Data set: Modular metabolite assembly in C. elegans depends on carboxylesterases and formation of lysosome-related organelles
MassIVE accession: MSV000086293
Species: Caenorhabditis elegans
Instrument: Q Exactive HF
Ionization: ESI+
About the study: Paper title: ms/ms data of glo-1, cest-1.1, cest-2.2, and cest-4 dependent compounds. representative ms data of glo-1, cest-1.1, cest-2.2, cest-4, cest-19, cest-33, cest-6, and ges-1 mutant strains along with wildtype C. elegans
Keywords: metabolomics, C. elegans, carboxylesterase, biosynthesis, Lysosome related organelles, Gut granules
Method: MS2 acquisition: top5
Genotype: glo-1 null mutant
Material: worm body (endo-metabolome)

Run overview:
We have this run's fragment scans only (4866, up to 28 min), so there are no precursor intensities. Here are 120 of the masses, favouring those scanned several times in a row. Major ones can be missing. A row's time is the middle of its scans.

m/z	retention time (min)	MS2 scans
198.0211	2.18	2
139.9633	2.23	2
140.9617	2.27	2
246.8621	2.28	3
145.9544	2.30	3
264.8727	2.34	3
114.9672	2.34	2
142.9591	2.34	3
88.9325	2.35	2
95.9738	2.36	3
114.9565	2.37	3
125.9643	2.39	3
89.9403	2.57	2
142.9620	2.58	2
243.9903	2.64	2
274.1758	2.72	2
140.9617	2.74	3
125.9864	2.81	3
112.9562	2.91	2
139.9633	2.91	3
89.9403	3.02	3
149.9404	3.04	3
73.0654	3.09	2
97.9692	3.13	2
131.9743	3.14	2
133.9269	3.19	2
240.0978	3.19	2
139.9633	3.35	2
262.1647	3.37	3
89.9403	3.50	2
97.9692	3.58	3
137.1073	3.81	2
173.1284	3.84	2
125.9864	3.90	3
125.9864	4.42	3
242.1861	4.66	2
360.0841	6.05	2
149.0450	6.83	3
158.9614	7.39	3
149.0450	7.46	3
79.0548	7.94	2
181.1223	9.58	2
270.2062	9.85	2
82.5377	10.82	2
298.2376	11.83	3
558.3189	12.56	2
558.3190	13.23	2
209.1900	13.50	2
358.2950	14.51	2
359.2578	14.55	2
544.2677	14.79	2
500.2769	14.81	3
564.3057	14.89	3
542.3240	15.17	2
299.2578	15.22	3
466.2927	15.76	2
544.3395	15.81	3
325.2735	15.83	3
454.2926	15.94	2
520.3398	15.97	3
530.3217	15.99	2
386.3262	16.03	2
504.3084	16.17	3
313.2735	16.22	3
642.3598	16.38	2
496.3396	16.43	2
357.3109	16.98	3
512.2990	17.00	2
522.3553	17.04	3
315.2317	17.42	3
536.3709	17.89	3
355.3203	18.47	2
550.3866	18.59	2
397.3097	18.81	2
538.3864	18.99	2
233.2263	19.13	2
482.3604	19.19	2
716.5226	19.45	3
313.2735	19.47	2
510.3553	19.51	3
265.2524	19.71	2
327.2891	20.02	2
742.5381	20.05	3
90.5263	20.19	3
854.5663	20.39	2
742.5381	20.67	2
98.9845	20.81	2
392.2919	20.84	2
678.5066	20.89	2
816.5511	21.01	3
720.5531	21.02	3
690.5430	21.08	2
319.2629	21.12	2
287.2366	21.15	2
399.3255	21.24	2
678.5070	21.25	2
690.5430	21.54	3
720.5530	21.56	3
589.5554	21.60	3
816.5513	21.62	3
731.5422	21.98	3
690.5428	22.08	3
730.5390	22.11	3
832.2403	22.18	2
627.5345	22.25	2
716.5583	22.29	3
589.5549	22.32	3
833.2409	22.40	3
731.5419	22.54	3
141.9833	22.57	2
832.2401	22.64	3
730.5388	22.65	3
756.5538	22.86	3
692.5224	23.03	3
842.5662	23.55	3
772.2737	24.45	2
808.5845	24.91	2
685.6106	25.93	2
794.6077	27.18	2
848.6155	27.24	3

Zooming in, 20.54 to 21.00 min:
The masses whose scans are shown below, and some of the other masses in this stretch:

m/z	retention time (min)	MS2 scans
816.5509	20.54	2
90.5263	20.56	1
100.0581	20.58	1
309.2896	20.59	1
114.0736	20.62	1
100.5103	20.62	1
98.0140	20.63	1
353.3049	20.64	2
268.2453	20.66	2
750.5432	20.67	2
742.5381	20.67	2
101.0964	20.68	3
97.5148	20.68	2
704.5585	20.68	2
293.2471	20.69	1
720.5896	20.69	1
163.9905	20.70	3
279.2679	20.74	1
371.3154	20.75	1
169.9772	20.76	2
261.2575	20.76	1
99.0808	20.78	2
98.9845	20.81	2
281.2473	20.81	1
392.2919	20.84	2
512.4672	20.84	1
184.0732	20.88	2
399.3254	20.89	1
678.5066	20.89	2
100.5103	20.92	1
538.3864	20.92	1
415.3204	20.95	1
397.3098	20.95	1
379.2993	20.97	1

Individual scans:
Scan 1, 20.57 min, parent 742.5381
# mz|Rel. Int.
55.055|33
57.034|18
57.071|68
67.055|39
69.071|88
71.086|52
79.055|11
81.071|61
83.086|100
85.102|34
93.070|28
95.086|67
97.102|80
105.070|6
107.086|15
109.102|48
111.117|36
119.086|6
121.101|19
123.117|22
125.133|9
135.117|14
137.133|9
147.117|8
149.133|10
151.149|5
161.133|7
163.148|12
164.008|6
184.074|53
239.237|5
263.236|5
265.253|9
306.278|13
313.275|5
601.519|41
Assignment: Tentative composition C41H77NO8P+. Estimated probability 0.54.
Fragment ions: m/z 55.055 C4H7+; m/z 57.034 C3H5O+; m/z 57.071 C4H9+; m/z 67.055 C5H7+; m/z 69.071 C5H9+; m/z 71.086 C5H11+; m/z 79.055 C6H7+; m/z 81.071 C6H9+; m/z 83.086 C6H11+; m/z 85.102 C6H13+; m/z 93.070 C7H9+; m/z 95.086 C7H11+; m/z 97.102 C7H13+; m/z 105.070 C8H9+; m/z 107.086 C8H11+; m/z 109.102 C8H13+; m/z 111.117 C8H15+; m/z 119.086 C9H11+; m/z 121.101 C9H13+; m/z 123.117 C9H15+; m/z 125.133 C9H17+; m/z 135.117 C10H15+; m/z 137.133 C10H17+; m/z 147.117 C11H15+; m/z 149.133 C11H17+; m/z 151.149 C11H19+; m/z 161.133 C12H17+; m/z 163.148 C12H19+; m/z 184.074 C5H15NO4P+; m/z 239.237 C16H31O+; m/z 265.253 C18H33O+; m/z 313.275 C19H37O3+

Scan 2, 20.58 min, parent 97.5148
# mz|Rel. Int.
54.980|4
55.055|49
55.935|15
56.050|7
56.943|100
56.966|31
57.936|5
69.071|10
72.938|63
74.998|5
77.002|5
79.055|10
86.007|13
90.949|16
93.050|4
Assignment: Formula: undetermined. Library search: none.

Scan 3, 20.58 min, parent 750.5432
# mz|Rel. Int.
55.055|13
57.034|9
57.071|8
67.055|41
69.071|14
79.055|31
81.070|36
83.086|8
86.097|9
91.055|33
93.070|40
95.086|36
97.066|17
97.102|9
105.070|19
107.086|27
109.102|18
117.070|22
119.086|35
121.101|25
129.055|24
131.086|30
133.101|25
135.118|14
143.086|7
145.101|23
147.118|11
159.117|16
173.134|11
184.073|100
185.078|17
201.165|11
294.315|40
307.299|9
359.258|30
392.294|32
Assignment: Ion formula C43H77NO7P+; adduct and structure open. Estimated probability 1.00. Class: Glycerophospholipids.
Fragment ions: m/z 55.055 C4H7+; m/z 57.034 C3H5O+; m/z 57.071 C4H9+; m/z 67.055 C5H7+; m/z 69.071 C5H9+; m/z 79.055 C6H7+; m/z 81.070 C6H9+; m/z 83.086 C6H11+; m/z 86.097 C5H12N+; m/z 91.055 C7H7+; m/z 93.070 C7H9+; m/z 95.086 C7H11+; m/z 97.066 C6H9O+; m/z 97.102 C7H13+; m/z 105.070 C8H9+; m/z 107.086 C8H11+; m/z 109.102 C8H13+; m/z 117.070 C9H9+; m/z 119.086 C9H11+; m/z 121.101 C9H13+; m/z 129.055 C6H9O3+; m/z 131.086 C10H11+; m/z 133.101 C10H13+; m/z 135.118 C10H15+; m/z 143.086 C11H11+; m/z 145.101 C11H13+; m/z 147.118 C11H15+; m/z 159.117 C12H15+; m/z 173.134 C13H17+; m/z 184.073 C5H15NO4P+; m/z 201.165 C15H21+; m/z 392.294 C20H43NO4P+

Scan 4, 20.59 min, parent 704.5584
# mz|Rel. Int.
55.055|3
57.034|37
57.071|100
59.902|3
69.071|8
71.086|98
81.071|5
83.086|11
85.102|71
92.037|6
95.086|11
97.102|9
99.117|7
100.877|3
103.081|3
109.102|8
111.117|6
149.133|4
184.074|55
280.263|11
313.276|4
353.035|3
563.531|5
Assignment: [M+H]+ of PC O-31:1, C39H78NO7P (rule-based lipid annotation).
Fragment ions: m/z 57.034 C3H5O+; m/z 57.071 C4H9+; m/z 69.071 C5H9+; m/z 71.086 C5H11+; m/z 81.071 C6H9+; m/z 83.086 C6H11+; m/z 85.102 C6H13+; m/z 95.086 C7H11+; m/z 97.102 C7H13+; m/z 99.117 C7H15+; m/z 109.102 C8H13+; m/z 111.117 C8H15+; m/z 184.074 C5H15NO4P+

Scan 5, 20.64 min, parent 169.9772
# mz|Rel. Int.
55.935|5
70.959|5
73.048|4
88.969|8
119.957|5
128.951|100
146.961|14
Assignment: Reads as inorganic or metal-containing ion. Estimated probability 0.80.

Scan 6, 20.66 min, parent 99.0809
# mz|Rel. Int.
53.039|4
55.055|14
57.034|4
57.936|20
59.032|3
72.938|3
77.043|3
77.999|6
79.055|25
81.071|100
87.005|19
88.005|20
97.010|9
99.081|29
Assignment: Ion C6H11O+, likely [M+H]+ of C6H10O; structure open. Estimated probability 0.78.
Possible structures for C6H10O [M+H]+ (probability): 10% Cyclohexanone, O=C1CCCCC1; 90% not listed
Fragment ions: m/z 53.039 C4H5+; m/z 55.055 C4H7+; m/z 57.034 C3H5O+; m/z 81.071 C6H9+; m/z 99.081 C6H11O+ precursor

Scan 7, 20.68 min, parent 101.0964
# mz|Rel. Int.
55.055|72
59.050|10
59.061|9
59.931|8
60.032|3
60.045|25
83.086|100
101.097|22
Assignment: Ion C6H13O+, likely [M+H]+ of C6H12O; structure open. Estimated probability 0.88.
Possible structures for C6H12O [M+H]+ (probability): 12% Ethyl isopropyl ketone, CCC(=O)C(C)C; 3% Methyl isobutyl ketone, CC(=O)CC(C)C; 85% not listed
Fragment ions: m/z 55.055 C4H7+; m/z 59.050 C3H7O+; m/z 83.086 C6H11+; m/z 101.097 C6H13O+ precursor

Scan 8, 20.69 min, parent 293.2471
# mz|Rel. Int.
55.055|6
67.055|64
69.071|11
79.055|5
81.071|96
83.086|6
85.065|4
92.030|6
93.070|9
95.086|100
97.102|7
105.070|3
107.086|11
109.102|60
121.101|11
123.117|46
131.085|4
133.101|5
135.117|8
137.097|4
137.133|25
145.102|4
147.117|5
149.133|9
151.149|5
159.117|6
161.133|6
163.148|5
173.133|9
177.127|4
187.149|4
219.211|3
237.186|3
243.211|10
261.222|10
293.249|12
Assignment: Tentatively the lipid FA 18:3 methyl ester (C19H32O2, [M+H]+). Estimated probability 0.84.
Fragment ions: m/z 55.055 C4H7+; m/z 67.055 C5H7+; m/z 69.071 C5H9+; m/z 79.055 C6H7+; m/z 81.071 C6H9+; m/z 83.086 C6H11+; m/z 85.065 C5H9O+; m/z 93.070 C7H9+; m/z 95.086 C7H11+; m/z 97.102 C7H13+; m/z 107.086 C8H11+; m/z 109.102 C8H13+; m/z 121.101 C9H13+; m/z 123.117 C9H15+; m/z 133.101 C10H13+; m/z 135.117 C10H15+; m/z 137.097 C9H13O+; m/z 137.133 C10H17+; m/z 145.102 C11H13+; m/z 147.117 C11H15+; m/z 149.133 C11H17+; m/z 151.149 C11H19+; m/z 159.117 C12H15+; m/z 161.133 C12H17+; m/z 163.148 C12H19+; m/z 243.211 C18H27+; m/z 261.222 C18H29O+; m/z 293.249 C19H33O2+ precursor

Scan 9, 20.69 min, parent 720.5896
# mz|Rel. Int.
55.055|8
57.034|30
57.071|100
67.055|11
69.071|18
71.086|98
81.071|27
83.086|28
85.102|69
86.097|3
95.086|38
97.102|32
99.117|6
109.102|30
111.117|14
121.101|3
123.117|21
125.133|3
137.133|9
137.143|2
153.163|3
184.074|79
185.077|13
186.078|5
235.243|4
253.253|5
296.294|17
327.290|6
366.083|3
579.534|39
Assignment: Level 3: PC O-32:0 | C40H82NO7P | [M+H]+.
Fragment ions: m/z 55.055 C4H7+; m/z 57.034 C3H5O+; m/z 57.071 C4H9+; m/z 67.055 C5H7+; m/z 69.071 C5H9+; m/z 71.086 C5H11+; m/z 81.071 C6H9+; m/z 83.086 C6H11+; m/z 85.102 C6H13+; m/z 95.086 C7H11+; m/z 97.102 C7H13+; m/z 99.117 C7H15+; m/z 109.102 C8H13+; m/z 111.117 C8H15+; m/z 123.117 C9H15+; m/z 137.133 C10H17+; m/z 184.074 C5H15NO4P+; m/z 235.243 C17H31+; m/z 253.253 C17H33O+; m/z 327.290 C20H39O3+

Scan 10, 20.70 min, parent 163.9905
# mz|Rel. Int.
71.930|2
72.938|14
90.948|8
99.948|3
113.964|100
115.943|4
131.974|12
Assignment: Reads as inorganic or metal-containing ion. Estimated probability 0.80.

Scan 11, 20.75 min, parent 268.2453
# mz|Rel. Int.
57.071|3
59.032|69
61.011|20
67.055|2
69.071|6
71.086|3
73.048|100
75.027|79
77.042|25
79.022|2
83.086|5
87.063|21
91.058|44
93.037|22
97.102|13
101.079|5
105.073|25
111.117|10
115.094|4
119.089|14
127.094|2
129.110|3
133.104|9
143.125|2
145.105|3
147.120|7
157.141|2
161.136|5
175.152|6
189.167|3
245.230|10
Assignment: Formula: undetermined. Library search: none.

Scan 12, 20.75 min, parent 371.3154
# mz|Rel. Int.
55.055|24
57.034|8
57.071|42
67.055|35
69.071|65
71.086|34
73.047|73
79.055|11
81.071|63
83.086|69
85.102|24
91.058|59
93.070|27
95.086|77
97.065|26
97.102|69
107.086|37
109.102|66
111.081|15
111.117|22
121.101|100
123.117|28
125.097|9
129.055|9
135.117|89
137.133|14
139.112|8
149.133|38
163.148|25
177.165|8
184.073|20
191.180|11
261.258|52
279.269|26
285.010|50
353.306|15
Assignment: Ion C22H43O4+, likely [M+H]+ of C22H42O4; structure open. Estimated probability 0.99. Class: Glycerolipids.
Fragment ions: m/z 55.055 C4H7+; m/z 57.034 C3H5O+; m/z 57.071 C4H9+; m/z 67.055 C5H7+; m/z 69.071 C5H9+; m/z 71.086 C5H11+; m/z 79.055 C6H7+; m/z 81.071 C6H9+; m/z 83.086 C6H11+; m/z 85.102 C6H13+; m/z 93.070 C7H9+; m/z 95.086 C7H11+; m/z 97.065 C6H9O+; m/z 97.102 C7H13+; m/z 107.086 C8H11+; m/z 109.102 C8H13+; m/z 111.081 C7H11O+; m/z 111.117 C8H15+; m/z 121.101 C9H13+; m/z 123.117 C9H15+; m/z 125.097 C8H13O+; m/z 129.055 C6H9O3+; m/z 135.117 C10H15+; m/z 137.133 C10H17+; m/z 139.112 C9H15O+; m/z 149.133 C11H17+; m/z 163.148 C12H19+; m/z 177.165 C13H21+; m/z 191.180 C14H23+; m/z 261.258 C19H33+; m/z 279.269 C19H35O+; m/z 353.306 C22H41O3+

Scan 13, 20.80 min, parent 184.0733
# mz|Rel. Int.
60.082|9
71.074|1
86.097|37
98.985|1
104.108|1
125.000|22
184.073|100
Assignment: Ion formula C5H15NO4P+; adduct and structure open. May be an in-source fragment. Estimated probability 1.00.
Fragment ions: m/z 60.082 C3H10N+; m/z 86.097 C5H12N+; m/z 125.000 C2H6O4P+; m/z 184.073 C5H15NO4P+ precursor

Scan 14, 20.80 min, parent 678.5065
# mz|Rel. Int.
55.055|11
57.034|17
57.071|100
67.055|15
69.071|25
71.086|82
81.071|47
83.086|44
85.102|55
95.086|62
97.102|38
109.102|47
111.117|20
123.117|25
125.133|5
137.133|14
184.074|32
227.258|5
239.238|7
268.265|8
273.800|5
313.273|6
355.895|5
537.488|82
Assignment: Ion formula C36H73NO8P+; adduct and structure open. Estimated probability 1.00. Class: Glycerophospholipids.
Fragment ions: m/z 55.055 C4H7+; m/z 57.034 C3H5O+; m/z 57.071 C4H9+; m/z 67.055 C5H7+; m/z 69.071 C5H9+; m/z 71.086 C5H11+; m/z 81.071 C6H9+; m/z 83.086 C6H11+; m/z 85.102 C6H13+; m/z 95.086 C7H11+; m/z 97.102 C7H13+; m/z 109.102 C8H13+; m/z 111.117 C8H15+; m/z 123.117 C9H15+; m/z 125.133 C9H17+; m/z 137.133 C10H17+; m/z 184.074 C5H15NO4P+; m/z 239.238 C16H31O+; m/z 268.265 C17H34NO+

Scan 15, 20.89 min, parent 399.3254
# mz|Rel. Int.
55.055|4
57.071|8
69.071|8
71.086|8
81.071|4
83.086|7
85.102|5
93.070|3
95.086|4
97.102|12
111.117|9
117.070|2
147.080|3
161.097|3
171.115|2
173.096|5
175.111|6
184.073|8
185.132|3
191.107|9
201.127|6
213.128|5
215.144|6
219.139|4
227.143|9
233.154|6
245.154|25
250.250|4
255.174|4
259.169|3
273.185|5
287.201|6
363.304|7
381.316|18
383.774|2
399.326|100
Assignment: Precursor ion composition C27H43O2+; no structure assigned.
Fragment ions: m/z 55.055 C4H7+; m/z 57.071 C4H9+; m/z 69.071 C5H9+; m/z 71.086 C5H11+; m/z 81.071 C6H9+; m/z 83.086 C6H11+; m/z 85.102 C6H13+; m/z 93.070 C7H9+; m/z 95.086 C7H11+; m/z 97.102 C7H13+; m/z 111.117 C8H15+; m/z 117.070 C9H9+; m/z 147.080 C10H11O+; m/z 161.097 C11H13O+; m/z 173.096 C12H13O+; m/z 191.107 C12H15O2+; m/z 213.128 C15H17O+; m/z 215.144 C15H19O+; m/z 219.139 C14H19O2+; m/z 227.143 C16H19O+; m/z 233.154 C15H21O2+; m/z 245.154 C16H21O2+; m/z 259.169 C17H23O2+; m/z 381.316 C27H41O+; m/z 399.326 C27H43O2+ precursor

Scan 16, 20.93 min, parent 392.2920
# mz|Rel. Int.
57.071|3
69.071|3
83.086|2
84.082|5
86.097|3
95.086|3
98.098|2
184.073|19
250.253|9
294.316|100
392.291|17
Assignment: Tentative composition C20H43NO4P+. May be an in-source fragment. Estimated probability 0.88.
Fragment ions: m/z 84.082 C5H10N+; m/z 184.073 C5H15NO4P+; m/z 294.316 C20H40N+; m/z 392.291 C20H43NO4P+ precursor

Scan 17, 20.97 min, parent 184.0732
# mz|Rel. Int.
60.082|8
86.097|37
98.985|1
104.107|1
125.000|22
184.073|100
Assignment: Ion formula C5H15NO4P+; adduct and structure open. May be an in-source fragment. Estimated probability 1.00.
Fragment ions: m/z 60.082 C3H10N+; m/z 86.097 C5H12N+; m/z 125.000 C2H6O4P+; m/z 184.073 C5H15NO4P+ precursor

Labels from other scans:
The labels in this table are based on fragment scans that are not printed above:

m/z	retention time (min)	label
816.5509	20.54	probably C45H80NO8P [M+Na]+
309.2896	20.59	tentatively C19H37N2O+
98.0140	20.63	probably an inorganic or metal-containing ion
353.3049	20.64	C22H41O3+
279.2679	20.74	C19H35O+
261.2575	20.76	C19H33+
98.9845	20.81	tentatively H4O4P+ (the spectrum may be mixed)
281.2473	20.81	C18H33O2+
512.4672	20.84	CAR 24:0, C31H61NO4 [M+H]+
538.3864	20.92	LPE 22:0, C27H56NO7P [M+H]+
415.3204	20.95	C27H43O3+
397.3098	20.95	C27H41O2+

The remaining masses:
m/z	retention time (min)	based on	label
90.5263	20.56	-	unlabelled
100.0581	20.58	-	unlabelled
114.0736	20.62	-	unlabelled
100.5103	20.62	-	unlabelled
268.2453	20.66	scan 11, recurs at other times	unlabelled (perhaps background, or a peak's tail)
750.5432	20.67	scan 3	C43H77NO7P+
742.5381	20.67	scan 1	tentatively C41H77NO8P+
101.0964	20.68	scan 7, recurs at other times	probably C6H12O [M+H]+ (perhaps background, or a peak's tail)
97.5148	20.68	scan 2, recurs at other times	unlabelled (perhaps background, or a peak's tail)
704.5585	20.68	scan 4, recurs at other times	PC O-31:1, C39H78NO7P [M+H]+ (perhaps background, or a peak's tail)
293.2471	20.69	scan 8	tentatively FA 18:3 methyl ester, C19H32O2 [M+H]+
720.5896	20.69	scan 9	PC O-32:0, C40H82NO7P [M+H]+
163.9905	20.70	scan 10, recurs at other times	probably an inorganic or metal-containing ion (perhaps background, or a peak's tail)
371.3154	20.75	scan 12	probably C22H42O4 [M+H]+
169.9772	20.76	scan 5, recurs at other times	probably an inorganic or metal-containing ion (perhaps background, or a peak's tail)
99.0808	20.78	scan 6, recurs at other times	probably C6H10O [M+H]+ (perhaps background, or a peak's tail)
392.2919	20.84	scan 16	tentatively C20H43NO4P+
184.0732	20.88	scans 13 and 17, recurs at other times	C5H15NO4P+ (perhaps background, or a peak's tail)
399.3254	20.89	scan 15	C27H43O2+
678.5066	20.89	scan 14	C36H73NO8P+
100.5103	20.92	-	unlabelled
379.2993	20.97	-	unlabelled